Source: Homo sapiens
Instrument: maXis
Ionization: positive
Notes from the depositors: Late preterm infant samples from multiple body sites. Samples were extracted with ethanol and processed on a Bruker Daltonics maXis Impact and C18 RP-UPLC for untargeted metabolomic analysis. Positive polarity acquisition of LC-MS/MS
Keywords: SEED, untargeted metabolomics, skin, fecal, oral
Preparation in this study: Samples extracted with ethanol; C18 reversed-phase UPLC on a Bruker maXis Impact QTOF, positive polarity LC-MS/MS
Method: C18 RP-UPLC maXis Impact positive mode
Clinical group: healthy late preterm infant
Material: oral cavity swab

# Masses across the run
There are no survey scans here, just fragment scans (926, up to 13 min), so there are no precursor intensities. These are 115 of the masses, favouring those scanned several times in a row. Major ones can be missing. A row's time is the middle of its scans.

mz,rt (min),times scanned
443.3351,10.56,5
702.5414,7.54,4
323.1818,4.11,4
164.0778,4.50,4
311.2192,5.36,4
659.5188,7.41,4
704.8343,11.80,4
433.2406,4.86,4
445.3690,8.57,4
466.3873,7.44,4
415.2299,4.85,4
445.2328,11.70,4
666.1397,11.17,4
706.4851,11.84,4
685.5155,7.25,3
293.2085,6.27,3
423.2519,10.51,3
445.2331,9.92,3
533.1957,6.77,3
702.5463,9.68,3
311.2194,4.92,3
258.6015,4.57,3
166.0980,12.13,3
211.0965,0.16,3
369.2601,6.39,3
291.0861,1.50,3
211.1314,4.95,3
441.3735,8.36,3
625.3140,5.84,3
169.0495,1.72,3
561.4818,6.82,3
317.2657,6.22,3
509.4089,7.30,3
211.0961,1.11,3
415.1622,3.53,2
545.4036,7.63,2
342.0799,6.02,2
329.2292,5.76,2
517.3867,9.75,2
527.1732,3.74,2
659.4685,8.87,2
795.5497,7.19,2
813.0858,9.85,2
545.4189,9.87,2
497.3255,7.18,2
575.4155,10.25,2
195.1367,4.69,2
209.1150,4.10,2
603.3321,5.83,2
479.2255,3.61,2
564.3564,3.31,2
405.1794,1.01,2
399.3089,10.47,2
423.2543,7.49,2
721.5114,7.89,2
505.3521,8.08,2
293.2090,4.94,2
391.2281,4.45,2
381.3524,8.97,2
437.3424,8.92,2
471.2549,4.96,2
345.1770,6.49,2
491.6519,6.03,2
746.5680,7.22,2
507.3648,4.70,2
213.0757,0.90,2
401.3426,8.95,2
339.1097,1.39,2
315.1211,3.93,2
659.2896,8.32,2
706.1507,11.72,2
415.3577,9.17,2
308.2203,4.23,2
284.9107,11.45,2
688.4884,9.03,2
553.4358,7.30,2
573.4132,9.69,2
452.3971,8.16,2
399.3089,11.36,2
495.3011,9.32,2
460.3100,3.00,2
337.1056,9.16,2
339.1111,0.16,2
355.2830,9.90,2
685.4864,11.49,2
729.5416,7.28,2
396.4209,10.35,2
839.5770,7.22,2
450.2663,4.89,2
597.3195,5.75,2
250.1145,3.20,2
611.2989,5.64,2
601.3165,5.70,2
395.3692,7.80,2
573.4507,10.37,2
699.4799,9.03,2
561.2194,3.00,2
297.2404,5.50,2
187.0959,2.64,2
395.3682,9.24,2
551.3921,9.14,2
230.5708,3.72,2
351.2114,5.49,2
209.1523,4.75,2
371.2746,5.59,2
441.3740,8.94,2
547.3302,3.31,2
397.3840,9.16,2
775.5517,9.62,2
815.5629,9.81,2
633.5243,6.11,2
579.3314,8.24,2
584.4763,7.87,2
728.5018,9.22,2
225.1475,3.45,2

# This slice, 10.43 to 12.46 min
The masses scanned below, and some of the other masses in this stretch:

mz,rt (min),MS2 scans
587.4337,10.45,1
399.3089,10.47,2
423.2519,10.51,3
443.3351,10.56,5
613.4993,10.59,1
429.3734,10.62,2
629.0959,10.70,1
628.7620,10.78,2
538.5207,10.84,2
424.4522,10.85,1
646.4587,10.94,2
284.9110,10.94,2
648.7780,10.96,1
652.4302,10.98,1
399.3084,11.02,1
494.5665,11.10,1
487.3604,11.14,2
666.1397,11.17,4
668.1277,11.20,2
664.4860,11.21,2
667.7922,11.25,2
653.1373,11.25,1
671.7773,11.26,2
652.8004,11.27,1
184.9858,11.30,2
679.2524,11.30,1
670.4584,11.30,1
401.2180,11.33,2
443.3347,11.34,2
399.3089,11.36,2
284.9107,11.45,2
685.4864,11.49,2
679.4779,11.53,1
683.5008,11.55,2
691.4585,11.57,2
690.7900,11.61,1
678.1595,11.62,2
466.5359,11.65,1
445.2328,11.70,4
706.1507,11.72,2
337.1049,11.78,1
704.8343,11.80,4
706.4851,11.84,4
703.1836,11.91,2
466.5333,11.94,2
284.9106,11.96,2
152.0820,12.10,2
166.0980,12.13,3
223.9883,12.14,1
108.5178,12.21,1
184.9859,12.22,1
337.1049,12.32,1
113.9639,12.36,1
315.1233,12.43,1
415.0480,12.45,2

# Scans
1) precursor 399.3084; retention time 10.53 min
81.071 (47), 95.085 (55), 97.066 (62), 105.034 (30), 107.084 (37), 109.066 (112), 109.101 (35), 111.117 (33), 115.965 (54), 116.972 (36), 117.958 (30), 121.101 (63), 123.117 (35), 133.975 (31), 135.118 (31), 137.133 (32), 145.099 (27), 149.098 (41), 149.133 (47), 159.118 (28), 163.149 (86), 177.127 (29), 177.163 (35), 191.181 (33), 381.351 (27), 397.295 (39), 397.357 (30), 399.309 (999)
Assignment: Low-mass fragments fit 163.149 C12H19+, 149.133 C11H17+, 109.066 C7H9O+, 97.066 C6H9O+, 81.071 C6H9+. Formula candidates: C23H43O5+, score 0.65. If right, neutral C23H42O5, [M+H]+.

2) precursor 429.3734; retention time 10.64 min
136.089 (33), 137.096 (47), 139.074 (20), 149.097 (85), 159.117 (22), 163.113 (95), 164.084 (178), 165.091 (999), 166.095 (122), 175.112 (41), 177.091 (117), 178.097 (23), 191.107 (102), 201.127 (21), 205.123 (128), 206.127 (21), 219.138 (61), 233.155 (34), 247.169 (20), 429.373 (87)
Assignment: C29H49O2+; most likely C29H48O2 as [M+H]+. No structure assigned.

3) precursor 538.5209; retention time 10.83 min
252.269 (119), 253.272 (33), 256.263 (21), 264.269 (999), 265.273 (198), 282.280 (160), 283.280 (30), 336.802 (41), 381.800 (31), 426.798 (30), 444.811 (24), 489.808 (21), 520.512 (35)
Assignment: Level 3: Cer 18:1;O2/16:0 | C34H67NO3 | [M+H]+. Double-bond positions are not determined.

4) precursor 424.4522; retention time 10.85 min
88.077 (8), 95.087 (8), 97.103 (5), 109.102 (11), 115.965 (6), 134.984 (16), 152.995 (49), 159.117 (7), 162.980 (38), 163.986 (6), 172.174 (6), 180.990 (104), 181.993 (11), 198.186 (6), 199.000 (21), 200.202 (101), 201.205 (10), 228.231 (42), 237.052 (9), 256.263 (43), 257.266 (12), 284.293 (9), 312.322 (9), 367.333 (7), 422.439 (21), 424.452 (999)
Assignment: Composition C28H58NO+; not identified further. A better scan would help confirm this.

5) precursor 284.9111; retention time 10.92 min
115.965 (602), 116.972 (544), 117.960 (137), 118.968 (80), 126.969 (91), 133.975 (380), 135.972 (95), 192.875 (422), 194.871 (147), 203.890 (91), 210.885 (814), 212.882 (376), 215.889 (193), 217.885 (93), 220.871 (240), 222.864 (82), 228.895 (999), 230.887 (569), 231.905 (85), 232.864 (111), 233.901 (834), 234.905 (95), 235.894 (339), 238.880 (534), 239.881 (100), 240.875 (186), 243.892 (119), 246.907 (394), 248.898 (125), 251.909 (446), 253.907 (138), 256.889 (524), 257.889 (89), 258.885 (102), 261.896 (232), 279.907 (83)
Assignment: Reads as inorganic or metal-containing ion.

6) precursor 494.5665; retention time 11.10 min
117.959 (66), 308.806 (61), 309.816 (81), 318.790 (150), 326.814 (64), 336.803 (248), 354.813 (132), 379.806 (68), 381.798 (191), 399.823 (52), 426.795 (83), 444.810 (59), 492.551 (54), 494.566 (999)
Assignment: Reads as inorganic or metal-containing ion.

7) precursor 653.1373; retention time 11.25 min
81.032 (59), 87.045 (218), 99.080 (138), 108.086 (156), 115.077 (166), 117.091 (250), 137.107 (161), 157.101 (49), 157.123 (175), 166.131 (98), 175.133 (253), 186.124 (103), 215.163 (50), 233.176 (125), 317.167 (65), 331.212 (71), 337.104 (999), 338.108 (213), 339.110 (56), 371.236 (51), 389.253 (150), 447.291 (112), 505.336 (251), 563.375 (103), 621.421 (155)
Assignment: Low-mass fragments fit 115.077 C6H11O2+, 87.045 C4H7O2+.

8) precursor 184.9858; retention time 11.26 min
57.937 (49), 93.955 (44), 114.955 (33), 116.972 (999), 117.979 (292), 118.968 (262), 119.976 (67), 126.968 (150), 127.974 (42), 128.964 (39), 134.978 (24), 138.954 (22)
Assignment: Reads as inorganic or metal-containing ion.

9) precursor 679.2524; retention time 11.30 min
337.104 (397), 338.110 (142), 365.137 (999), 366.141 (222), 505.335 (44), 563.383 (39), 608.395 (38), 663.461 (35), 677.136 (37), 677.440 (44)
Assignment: Formula candidates: C40H39O10+, score 0.18.

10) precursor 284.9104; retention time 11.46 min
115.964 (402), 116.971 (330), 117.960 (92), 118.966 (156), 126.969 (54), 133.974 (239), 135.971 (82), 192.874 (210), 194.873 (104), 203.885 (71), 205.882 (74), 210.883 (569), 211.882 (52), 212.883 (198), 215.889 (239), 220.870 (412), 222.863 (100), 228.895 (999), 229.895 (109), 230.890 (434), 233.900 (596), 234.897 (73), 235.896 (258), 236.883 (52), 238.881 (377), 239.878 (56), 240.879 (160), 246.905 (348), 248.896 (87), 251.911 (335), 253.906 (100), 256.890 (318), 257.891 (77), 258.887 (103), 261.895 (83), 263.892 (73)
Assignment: Reads as inorganic or metal-containing ion.

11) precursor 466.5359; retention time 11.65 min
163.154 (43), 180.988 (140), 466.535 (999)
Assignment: Ion formula probably C32H68N+. A better scan would help confirm this.

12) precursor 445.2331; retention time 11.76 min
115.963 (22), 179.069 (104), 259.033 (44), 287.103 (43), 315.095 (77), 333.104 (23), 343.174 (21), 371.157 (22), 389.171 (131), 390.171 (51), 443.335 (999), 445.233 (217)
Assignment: Mass differences fit C4H8 to 389.171. Ion formula probably C20H39NaO7P+. Some main peaks are unassigned, so the spectrum may be mixed.

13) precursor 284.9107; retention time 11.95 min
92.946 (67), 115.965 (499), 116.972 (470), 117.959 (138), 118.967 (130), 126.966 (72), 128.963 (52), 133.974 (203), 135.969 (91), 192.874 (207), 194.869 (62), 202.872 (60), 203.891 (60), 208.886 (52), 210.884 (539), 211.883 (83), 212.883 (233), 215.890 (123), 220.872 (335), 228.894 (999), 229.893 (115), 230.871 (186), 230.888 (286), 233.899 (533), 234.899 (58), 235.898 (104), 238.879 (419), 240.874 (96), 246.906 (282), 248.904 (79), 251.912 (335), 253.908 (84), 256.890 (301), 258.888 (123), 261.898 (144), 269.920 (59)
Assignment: Reads as inorganic or metal-containing ion.

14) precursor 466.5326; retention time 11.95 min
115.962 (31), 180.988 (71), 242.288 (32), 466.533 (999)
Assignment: Ion formula probably C32H68N+.

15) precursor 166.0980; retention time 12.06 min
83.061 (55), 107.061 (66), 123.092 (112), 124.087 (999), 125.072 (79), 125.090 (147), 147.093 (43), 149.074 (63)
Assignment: C8H12N3O+; most likely C8H11N3O as [M+H]+. No structure assigned. Class: Organonitrogen compounds.
Candidates for C8H11N3O [M+H]+, with the chance of each:
5% N-(4,6-dimethylpyrimidin-2-yl)acetamide, CC(=O)Nc1nc(C)cc(C)n1
5% N-(2,5-dimethylpyrimidin-4-yl)acetamide, CC(=O)Nc1nc(C)ncc1C (in silico)
90% something else

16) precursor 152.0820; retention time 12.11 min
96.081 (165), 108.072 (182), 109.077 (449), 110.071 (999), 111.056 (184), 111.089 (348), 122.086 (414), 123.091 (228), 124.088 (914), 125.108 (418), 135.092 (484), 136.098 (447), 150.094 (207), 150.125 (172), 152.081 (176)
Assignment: Mass differences fit CO to 124.088, C2H2O to 110.071, HNCO to 109.077. C7H10N3O+; most likely C7H9N3O as [M+H]+. No structure assigned.

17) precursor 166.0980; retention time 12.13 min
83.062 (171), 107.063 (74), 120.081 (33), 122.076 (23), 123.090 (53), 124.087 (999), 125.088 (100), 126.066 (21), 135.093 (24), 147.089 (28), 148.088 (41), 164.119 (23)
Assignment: C8H12N3O+; most likely C8H11N3O as [M+H]+. No structure assigned.
Candidates for C8H11N3O [M+H]+, with the chance of each:
5% N-(4,6-dimethylpyrimidin-2-yl)acetamide, CC(=O)Nc1nc(C)cc(C)n1
5% N-(2,5-dimethylpyrimidin-4-yl)acetamide, CC(=O)Nc1nc(C)ncc1C (in silico)
90% something else

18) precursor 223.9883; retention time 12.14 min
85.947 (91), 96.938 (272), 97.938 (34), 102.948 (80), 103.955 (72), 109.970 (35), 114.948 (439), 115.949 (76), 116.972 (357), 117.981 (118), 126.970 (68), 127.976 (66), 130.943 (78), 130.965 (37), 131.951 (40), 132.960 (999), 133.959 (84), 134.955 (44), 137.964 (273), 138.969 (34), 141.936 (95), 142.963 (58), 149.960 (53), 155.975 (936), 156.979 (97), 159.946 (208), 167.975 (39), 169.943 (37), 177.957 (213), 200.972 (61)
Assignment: Reads as inorganic or metal-containing ion.

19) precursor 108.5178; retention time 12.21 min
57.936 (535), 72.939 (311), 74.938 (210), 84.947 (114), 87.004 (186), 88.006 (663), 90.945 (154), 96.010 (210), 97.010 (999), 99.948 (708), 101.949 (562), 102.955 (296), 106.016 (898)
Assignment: Reads as inorganic or metal-containing ion. A better scan would help confirm this.

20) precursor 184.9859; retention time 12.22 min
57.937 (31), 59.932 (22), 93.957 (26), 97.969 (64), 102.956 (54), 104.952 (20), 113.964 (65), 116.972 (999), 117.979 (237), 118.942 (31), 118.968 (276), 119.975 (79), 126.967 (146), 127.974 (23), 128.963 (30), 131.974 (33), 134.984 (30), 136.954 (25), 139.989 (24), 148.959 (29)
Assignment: Reads as inorganic or metal-containing ion.

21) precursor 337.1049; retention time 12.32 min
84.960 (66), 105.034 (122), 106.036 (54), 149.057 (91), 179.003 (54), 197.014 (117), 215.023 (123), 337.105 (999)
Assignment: Ion formula probably C18H18NaO5+.

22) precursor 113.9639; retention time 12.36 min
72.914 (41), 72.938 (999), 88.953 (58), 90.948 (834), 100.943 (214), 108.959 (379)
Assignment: Reads as inorganic or metal-containing ion.

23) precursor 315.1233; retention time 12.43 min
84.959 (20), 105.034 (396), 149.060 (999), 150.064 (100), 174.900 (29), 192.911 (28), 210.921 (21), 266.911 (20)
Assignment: Likely Diethylene glycol dibenzoate, O=C(OCCOCCOC(=O)c1ccccc1)c1ccccc1 or a close isomer (C18H18O5, [M+H]+).
Candidates for C18H18O5 [M+H]+, with the chance of each:
45% Diethylene glycol dibenzoate, O=C(OCCOCCOC(=O)c1ccccc1)c1ccccc1
55% something else

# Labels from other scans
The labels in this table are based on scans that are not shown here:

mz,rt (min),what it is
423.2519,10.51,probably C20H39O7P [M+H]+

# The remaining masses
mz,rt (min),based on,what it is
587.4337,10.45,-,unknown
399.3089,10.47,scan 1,unknown
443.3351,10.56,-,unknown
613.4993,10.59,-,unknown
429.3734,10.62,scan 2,probably C29H48O2 [M+H]+
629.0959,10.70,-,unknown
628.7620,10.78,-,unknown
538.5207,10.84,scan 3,"Cer 18:1;O2/16:0, C34H67NO3 [M+H]+"
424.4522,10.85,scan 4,probably C28H58NO+
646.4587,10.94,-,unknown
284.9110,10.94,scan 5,probably an inorganic or metal-containing ion
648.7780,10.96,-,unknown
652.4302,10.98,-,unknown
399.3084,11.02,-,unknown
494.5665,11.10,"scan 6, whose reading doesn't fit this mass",unknown
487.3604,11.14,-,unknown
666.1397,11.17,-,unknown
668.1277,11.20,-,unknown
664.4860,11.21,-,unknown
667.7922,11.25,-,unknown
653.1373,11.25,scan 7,unknown
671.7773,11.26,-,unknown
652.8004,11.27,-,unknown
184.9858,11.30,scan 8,probably an inorganic or metal-containing ion
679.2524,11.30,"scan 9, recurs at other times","unknown (perhaps background, or a peak's tail)"
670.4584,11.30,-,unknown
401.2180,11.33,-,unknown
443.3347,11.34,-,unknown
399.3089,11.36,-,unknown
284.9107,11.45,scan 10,probably an inorganic or metal-containing ion
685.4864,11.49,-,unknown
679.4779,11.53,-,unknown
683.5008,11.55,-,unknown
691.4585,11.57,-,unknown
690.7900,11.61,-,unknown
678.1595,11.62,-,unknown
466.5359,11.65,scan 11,tentatively C32H68N+
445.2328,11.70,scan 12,tentatively C20H39NaO7P+ (the spectrum may be mixed)
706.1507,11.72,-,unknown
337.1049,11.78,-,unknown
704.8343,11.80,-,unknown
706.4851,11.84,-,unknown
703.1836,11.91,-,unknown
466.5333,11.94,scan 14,tentatively C32H68N+
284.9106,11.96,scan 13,probably an inorganic or metal-containing ion
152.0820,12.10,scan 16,probably C7H9N3O [M+H]+
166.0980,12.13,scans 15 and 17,probably C8H11N3O [M+H]+
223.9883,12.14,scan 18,probably an inorganic or metal-containing ion
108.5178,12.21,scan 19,probably an inorganic or metal-containing ion
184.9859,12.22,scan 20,probably an inorganic or metal-containing ion
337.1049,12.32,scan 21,tentatively C18H18NaO5+
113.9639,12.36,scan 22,probably an inorganic or metal-containing ion
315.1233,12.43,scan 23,"likely Diethylene glycol dibenzoate or an isomer, C18H18O5 [M+H]+, usually a lab contaminant"
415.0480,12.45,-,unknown